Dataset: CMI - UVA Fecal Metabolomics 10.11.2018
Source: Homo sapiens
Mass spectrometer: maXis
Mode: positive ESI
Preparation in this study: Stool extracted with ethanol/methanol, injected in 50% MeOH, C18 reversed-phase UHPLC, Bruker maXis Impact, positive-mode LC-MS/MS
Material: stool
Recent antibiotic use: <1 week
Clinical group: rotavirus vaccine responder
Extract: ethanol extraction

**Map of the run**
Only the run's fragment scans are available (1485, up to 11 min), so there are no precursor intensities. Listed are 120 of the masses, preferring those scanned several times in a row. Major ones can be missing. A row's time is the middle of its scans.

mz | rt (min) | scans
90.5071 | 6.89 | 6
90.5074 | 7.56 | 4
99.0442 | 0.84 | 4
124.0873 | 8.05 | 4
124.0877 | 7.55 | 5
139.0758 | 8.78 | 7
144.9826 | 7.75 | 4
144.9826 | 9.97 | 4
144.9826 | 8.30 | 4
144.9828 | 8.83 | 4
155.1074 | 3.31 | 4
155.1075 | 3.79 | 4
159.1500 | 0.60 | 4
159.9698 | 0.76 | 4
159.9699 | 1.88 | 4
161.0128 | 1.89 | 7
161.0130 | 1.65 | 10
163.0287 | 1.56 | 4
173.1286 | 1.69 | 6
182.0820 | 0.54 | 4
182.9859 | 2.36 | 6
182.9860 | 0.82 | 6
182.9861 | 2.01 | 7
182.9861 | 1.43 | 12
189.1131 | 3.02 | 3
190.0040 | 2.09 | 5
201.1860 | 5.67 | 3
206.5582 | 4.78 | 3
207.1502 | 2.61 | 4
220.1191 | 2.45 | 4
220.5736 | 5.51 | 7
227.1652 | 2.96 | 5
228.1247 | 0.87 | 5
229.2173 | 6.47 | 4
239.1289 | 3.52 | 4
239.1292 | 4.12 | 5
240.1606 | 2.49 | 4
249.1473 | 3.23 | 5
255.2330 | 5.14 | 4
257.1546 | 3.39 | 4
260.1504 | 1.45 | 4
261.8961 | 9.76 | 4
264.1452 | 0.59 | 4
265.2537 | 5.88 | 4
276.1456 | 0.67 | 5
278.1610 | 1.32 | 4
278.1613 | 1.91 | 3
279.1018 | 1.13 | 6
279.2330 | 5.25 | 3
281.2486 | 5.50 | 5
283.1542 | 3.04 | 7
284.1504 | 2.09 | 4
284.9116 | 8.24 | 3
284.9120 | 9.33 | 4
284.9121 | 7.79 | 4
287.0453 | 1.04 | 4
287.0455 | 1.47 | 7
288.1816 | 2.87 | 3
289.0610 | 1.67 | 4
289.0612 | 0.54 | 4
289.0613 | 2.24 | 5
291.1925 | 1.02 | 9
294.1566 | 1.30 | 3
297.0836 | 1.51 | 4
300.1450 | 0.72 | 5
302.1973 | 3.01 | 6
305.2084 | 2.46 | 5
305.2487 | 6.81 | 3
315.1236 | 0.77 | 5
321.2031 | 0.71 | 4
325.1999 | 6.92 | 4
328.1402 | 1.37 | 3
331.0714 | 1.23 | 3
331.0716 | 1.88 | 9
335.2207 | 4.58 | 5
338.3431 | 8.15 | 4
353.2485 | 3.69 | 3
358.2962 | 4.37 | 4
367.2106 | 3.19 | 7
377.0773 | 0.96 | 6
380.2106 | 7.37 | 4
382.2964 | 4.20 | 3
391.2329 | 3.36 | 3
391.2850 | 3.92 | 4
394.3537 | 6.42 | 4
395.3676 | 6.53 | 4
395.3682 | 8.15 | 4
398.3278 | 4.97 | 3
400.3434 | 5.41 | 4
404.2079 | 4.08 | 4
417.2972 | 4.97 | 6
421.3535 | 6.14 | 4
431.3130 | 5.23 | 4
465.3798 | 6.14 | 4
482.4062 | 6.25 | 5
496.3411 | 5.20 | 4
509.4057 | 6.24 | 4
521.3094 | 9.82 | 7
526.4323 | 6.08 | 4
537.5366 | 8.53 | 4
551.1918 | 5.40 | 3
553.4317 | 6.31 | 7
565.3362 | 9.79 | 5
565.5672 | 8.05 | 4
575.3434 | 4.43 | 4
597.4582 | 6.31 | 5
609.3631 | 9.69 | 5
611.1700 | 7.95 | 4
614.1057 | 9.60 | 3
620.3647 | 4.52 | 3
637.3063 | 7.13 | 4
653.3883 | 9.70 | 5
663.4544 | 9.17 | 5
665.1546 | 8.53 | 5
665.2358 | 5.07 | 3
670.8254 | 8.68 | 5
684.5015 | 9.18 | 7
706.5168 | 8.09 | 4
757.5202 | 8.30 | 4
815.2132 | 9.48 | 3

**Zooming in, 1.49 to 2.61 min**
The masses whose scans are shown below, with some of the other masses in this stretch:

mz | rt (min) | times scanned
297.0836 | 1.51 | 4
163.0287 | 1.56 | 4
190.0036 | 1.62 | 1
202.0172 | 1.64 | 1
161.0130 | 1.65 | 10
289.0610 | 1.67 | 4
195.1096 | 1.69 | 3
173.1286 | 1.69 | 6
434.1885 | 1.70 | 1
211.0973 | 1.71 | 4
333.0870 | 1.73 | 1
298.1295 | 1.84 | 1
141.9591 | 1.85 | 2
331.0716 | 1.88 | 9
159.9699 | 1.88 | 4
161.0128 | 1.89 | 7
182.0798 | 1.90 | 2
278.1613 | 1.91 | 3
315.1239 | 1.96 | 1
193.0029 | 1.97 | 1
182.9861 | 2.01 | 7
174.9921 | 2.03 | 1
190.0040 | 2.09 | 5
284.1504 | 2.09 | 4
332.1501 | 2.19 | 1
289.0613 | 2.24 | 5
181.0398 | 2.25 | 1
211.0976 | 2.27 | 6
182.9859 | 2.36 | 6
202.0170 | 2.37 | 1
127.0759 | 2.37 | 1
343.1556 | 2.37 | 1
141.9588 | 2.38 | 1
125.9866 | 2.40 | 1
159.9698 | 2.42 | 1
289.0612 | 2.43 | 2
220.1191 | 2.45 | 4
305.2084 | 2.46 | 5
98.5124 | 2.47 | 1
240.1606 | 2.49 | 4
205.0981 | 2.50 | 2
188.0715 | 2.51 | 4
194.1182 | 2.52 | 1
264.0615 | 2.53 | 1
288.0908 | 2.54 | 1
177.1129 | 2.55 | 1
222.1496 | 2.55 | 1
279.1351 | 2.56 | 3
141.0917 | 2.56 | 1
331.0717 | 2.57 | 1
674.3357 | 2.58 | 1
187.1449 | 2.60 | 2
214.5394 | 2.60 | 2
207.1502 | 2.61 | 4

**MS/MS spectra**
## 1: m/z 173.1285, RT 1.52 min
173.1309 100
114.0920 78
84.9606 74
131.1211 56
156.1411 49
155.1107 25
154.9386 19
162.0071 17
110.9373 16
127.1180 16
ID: Small ions: 114.0920 C6H12NO+.

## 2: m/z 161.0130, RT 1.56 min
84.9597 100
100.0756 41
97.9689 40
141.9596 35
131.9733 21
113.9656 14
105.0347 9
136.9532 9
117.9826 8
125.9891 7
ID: Likely inorganic or metal-containing ion. Confidence 0.80.

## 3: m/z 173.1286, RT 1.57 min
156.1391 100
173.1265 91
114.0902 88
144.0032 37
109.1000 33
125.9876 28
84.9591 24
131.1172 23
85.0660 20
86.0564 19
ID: Neutral losses: C2H2O to 131.1172.

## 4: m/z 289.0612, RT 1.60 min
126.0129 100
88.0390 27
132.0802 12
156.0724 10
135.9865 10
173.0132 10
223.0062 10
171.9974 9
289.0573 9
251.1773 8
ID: Tentative formulas, best first: C9H13N4O5S+ 0.42. Small ions: 88.0390 C3H6NO2+.

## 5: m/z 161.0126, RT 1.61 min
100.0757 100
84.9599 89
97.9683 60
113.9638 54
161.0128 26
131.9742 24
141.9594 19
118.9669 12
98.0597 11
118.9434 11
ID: Likely inorganic or metal-containing ion. Confidence 0.80.

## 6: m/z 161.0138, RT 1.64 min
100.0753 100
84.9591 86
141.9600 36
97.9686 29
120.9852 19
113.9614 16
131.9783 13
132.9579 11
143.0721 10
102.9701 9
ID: Likely inorganic or metal-containing ion. Confidence 0.80.

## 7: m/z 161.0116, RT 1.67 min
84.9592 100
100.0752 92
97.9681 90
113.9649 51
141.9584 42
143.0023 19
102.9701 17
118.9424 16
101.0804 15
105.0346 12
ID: Likely inorganic or metal-containing ion. Confidence 0.80.

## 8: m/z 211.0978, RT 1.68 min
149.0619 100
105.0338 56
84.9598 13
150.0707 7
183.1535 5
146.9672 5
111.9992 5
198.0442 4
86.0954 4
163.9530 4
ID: Ion formula C11H15O4+; adduct and structure open. A better scan would help confirm this. Some main peaks are unassigned, so the spectrum may be mixed.

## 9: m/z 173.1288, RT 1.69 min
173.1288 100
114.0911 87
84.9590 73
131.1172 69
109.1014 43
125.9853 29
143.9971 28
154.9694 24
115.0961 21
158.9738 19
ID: Tentative composition C8H17N2O2+. Some main peaks are unassigned, so the spectrum may be mixed.

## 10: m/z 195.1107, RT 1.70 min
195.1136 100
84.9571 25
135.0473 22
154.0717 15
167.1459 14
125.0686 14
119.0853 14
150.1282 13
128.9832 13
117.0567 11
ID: Small ions: 119.0853 C9H11+.

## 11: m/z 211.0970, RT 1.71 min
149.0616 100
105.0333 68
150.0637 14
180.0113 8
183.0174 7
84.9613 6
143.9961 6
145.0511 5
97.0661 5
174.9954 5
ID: Ion formula C11H15O4+; adduct and structure open. A better scan would help confirm this. Some main peaks are unassigned, so the spectrum may be mixed.

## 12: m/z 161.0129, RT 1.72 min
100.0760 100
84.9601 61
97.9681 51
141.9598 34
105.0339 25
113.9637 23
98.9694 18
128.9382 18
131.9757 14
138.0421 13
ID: Likely inorganic or metal-containing ion. Confidence 0.80.

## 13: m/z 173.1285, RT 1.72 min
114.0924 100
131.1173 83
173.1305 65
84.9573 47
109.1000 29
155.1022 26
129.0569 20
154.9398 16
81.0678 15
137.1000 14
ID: Tentative composition C8H17N2O2+. A better scan would help confirm this.

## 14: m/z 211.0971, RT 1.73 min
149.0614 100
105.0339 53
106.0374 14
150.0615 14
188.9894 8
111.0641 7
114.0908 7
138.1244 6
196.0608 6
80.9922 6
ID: Ion formula C11H15O4+; adduct and structure open. A better scan would help confirm this. Some main peaks are unassigned, so the spectrum may be mixed.

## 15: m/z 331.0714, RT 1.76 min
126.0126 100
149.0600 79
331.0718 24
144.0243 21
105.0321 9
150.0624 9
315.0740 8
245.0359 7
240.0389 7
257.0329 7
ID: Tentative composition C11H15N4O6S+. Confidence 0.61.
Peak formulas, by exact mass:
- 331.0718 C11H15N4O6S+ (precursor)
- 149.0600 C9H9O2+
- 126.0126 C4H4N3S+
Structure candidates for C11H14N4O6S [M+H]+, most likely first:
- CC(C)(ON=C(C(=O)NCC(=O)O)c1csc(N)n1)C(=O)O (in silico): 13%
- other: 87%

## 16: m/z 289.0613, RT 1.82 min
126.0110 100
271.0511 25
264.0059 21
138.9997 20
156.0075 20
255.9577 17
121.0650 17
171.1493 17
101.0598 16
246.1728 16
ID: Tentative formulas, best first: C9H13N4O5S+ 0.22. Neutral losses: H2O to 271.0511. Small ions: 121.0650 C8H9O+.

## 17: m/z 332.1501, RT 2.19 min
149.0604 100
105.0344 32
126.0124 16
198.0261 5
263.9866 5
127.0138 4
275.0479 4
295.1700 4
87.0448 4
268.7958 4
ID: Ion formula C18H22NO5+; adduct and structure open. Confidence 0.95.
Peak formulas, by exact mass:
- 149.0604 C9H9O2+
- 105.0344 C7H5O+

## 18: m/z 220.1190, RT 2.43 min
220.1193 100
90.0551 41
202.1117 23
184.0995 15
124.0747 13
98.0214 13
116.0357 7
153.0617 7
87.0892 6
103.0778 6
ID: Tentatively pantothenic acid, CC(C)(CO)C(O)C(=O)NCCC(=O)O (C9H17NO5, [M+H]+).

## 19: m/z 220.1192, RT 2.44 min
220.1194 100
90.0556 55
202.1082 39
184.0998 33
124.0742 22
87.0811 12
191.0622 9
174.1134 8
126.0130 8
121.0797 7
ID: Tentatively pantothenic acid, CC(C)(CO)C(O)C(=O)NCCC(=O)O (C9H17NO5, [M+H]+).

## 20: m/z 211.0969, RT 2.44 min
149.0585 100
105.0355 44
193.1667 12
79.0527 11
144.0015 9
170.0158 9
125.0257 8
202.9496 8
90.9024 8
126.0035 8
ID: Ion formula C11H15O4+; adduct and structure open. A better scan would help confirm this.

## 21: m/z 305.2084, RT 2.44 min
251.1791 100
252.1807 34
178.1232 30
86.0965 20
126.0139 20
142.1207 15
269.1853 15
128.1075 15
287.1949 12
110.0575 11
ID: Small ions: 128.1075 C7H14NO+, 86.0965 C5H12N+.

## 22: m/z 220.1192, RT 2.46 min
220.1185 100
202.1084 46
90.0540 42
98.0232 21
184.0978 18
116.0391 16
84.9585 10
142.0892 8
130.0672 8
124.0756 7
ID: Tentatively pantothenic acid, CC(C)(CO)C(O)C(=O)NCCC(=O)O (C9H17NO5, [M+H]+).

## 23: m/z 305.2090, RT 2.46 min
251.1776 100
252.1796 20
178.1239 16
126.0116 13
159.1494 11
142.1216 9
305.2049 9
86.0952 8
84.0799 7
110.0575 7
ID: Neutral losses: 3 H2O to 251.1776, C6H10O4 to 159.1494.

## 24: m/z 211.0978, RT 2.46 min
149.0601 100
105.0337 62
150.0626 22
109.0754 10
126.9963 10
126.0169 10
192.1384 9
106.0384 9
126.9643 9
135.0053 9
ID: Likely 2-(2-Hydroxyethoxy)ethyl benzoate, O=C(OCCOCCO)c1ccccc1 (C11H14O4, [M+H]+). Confidence 0.76. Likely class: Benzene and substituted derivatives. A better scan would help confirm this.
Peak formulas, by exact mass:
- 149.0601 C9H9O2+ (*CCOC(=O)c1ccccc1)
- 105.0337 C7H5O+ benzoyl
Structure candidates for C11H14O4 [M+H]+, most likely first:
- 2-(2-Hydroxyethoxy)ethyl benzoate, O=C(OCCOCCO)c1ccccc1: 76%
- other: 24%

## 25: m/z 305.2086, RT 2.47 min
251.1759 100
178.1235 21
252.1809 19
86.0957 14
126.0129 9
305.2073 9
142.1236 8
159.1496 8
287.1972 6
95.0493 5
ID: Tentative composition C14H29N2O5+. Confidence 0.68.
Peak formulas, by exact mass:
- 305.2073 C14H29N2O5+ (precursor)
- 287.1972 C14H27N2O4+
- 251.1759 C14H23N2O2+
- 178.1235 C11H16NO+
- 159.1496 C8H19N2O+
- 142.1236 C8H16NO+
- 95.0493 C6H7O+
- 86.0957 C5H12N+

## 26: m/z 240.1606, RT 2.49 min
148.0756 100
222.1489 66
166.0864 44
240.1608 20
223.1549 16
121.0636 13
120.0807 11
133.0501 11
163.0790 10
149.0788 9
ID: Ion formula C13H22NO3+; adduct and structure open. A better scan would help confirm this.

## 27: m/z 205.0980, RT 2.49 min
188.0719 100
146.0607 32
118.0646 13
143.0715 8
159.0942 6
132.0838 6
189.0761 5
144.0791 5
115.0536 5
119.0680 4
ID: Tryptophan, C11H12N2O2, [M+H]+, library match (level 2). SMILES NC(Cc1c[nH]c2ccccc12)C(=O)O Could also be O=C(O)CNCc1c[nH]c2ccccc12.
Peak formulas, by exact mass:
- 188.0719 C11H10NO2+
- 146.0607 C9H8NO+
- 118.0646 C8H8N+

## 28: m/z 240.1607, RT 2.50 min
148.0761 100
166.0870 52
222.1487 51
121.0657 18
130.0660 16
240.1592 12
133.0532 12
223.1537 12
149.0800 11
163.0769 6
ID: C13H21NO3, seen as [M+H]+; assigned to Salbutamol, CC(C)(C)NCC(O)c1ccc(O)c(CO)c1. Confidence 0.90. Likely class: Benzene and substituted derivatives.
Peak formulas, by exact mass:
- 240.1592 C13H22NO3+ (precursor)
- 222.1487 C13H20NO2+
- 166.0870 C9H12NO2+
- 130.0660 C9H8N+
- 121.0657 C8H9O+
Structure candidates for C13H21NO3 [M+H]+, most likely first:
- Salbutamol, CC(C)(C)NCC(O)c1ccc(O)c(CO)c1: 90%
- other: 10%

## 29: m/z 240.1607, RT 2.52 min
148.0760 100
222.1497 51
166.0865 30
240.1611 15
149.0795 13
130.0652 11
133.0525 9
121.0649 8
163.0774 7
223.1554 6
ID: C13H21NO3, seen as [M+H]+; assigned to Salbutamol, CC(C)(C)NCC(O)c1ccc(O)c(CO)c1. Some main peaks are unassigned, so the spectrum may be mixed.

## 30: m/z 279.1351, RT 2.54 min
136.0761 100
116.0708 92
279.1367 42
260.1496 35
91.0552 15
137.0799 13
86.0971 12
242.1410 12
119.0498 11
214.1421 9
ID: Likely tyrosyl-proline, NC(Cc1ccc(O)cc1)C(=O)N1CCCC1C(=O)O or a close isomer (C14H18N2O4, [M+H]+). Confidence 0.74.
Peak formulas, by exact mass:
- 279.1367 C14H19N2O4+ (precursor)
- 136.0761 C8H10NO+
- 119.0498 C8H7O+
- 116.0708 C5H10NO2+
- 91.0552 C7H7+
- 86.0971 C5H12N+
Structure candidates for C14H18N2O4 [M+H]+, most likely first:
- tyrosyl-proline, NC(Cc1ccc(O)cc1)C(=O)N1CCCC1C(=O)O: 45%
- other: 55%

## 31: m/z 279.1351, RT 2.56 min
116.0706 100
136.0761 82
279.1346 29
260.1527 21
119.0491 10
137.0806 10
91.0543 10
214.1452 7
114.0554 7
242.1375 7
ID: Level 3: C14H18N2O4 | [M+H]+ | tyrosyl-proline or isomer | NC(Cc1ccc(O)cc1)C(=O)N1CCCC1C(=O)O.
Peak formulas, by exact mass:
- 279.1346 C14H19N2O4+ (precursor)
- 136.0761 C8H10NO+
- 119.0491 C8H7O+
- 116.0706 C5H10NO2+
- 114.0554 C5H8NO2+
- 91.0543 C7H7+

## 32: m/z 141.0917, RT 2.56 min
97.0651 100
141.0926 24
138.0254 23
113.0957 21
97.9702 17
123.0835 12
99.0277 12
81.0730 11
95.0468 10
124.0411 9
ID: Ion formula C8H13O2+; adduct and structure open. Confidence 0.99.
Peak formulas, by exact mass:
- 141.0926 C8H13O2+ (precursor)
- 113.0957 C7H13O+
- 97.0651 C6H9O+

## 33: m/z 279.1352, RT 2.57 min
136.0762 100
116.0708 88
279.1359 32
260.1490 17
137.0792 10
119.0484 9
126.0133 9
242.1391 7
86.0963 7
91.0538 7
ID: Likely tyrosyl-proline, NC(Cc1ccc(O)cc1)C(=O)N1CCCC1C(=O)O or a close isomer (C14H18N2O4, [M+H]+). Confidence 0.75.
Peak formulas, by exact mass:
- 279.1359 C14H19N2O4+ (precursor)
- 136.0762 C8H10NO+
- 116.0708 C5H10NO2+
- 91.0538 C7H7+
- 86.0963 C5H12N+

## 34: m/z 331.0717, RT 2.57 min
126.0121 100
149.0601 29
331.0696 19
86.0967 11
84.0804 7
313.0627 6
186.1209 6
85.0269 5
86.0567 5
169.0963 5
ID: Tentative composition C11H15N4O6S+. Confidence 0.58.
Peak formulas, by exact mass:
- 331.0696 C11H15N4O6S+ (precursor)
- 149.0601 C9H9O2+
- 126.0121 C4H4N3S+
- 86.0967 C5H12N+
- 84.0804 C5H10N+
Structure candidates for C11H14N4O6S [M+H]+, most likely first:
- CC(C)(ON=C(C(=O)O)c1csc(N)n1)C(=O)NCC(=O)O (in silico): 5%
- CC(C)(ON=C(C(=O)NCC(=O)O)c1csc(N)n1)C(=O)O (in silico): 4%
- CC(CO)(ON=C(C(=O)NCC=O)c1csc(N)n1)C(=O)O (in silico): 4%
- other: 87%

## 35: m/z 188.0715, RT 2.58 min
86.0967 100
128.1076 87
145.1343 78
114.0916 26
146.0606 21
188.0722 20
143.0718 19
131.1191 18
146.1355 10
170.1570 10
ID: Comes out with scan 27, and the two masses fit one molecule, C11H12N2O2, as [M+H]+ there and [M+H-NH3]+ here. The ion is then C11H10NO2+.

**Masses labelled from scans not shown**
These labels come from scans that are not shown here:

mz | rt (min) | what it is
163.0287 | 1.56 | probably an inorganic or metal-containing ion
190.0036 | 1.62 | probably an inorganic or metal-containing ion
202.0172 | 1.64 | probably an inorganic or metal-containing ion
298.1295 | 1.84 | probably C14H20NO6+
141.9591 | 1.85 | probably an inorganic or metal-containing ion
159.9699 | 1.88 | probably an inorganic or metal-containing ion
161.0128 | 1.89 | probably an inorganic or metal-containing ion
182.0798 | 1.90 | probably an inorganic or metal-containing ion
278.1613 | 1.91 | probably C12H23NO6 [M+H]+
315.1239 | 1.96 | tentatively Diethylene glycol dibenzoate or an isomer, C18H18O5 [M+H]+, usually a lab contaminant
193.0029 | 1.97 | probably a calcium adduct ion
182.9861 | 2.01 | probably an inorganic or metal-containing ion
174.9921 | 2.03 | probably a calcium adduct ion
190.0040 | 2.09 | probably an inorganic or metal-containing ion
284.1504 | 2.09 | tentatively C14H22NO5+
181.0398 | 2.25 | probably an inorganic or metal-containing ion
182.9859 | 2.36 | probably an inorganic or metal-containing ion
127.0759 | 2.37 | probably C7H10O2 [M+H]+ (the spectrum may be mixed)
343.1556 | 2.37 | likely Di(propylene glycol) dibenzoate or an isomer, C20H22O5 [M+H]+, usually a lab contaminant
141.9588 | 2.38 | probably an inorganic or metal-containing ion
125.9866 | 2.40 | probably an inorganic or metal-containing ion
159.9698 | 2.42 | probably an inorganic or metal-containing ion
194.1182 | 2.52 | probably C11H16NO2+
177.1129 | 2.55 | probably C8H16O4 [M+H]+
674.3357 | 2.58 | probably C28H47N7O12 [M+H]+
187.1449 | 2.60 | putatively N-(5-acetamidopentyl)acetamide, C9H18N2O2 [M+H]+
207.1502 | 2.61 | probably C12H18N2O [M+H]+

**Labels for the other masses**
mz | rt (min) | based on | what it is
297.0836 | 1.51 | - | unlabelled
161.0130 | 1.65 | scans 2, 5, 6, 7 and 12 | probably an inorganic or metal-containing ion
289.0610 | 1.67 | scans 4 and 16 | unlabelled
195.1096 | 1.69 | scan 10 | unlabelled
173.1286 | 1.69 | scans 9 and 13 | tentatively C8H17N2O2+ (the spectrum may be mixed)
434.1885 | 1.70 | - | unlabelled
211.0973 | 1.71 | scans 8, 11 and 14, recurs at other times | probably C11H15O4+ (the spectrum may be mixed) (perhaps background, or a peak's tail)
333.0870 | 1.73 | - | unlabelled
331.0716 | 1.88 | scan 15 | tentatively C11H15N4O6S+
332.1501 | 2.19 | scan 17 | C18H22NO5+
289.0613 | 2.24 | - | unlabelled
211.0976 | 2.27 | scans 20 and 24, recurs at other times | likely 2-(2-Hydroxyethoxy)ethyl benzoate, C11H14O4 [M+H]+, usually a lab contaminant (perhaps background, or a peak's tail)
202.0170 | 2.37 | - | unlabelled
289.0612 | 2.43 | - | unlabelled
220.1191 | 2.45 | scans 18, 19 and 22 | tentatively pantothenic acid, C9H17NO5 [M+H]+
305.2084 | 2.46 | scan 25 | tentatively C14H29N2O5+
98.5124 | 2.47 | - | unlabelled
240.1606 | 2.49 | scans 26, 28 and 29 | Salbutamol, C13H21NO3 [M+H]+
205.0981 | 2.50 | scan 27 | putatively Tryptophan or an isomer, C11H12N2O2 [M+H]+
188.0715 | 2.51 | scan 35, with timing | probably [M+H-NH3]+ of the molecule that gives 205.0981 (putatively Tryptophan or an isomer)
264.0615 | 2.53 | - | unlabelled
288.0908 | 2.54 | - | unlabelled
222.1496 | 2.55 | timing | probably [M+H-H2O]+ of the molecule that gives 240.1606 (Salbutamol)
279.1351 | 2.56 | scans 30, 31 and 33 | likely tyrosyl-proline or an isomer, C14H18N2O4 [M+H]+
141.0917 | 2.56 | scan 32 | C8H13O2+
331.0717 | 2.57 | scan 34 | tentatively C11H15N4O6S+
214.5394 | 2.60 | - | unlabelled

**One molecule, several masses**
- At 2.49 min, 2 masses probably come from one molecule, Salbutamol (C13H21NO3): 240.1606 [M+H]+ and 222.1496 [M+H-H2O]+.
- At 2.50 min, 2 masses probably come from one molecule, putatively Tryptophan or an isomer (C11H12N2O2): 205.0981 [M+H]+ and 188.0715 [M+H-NH3]+.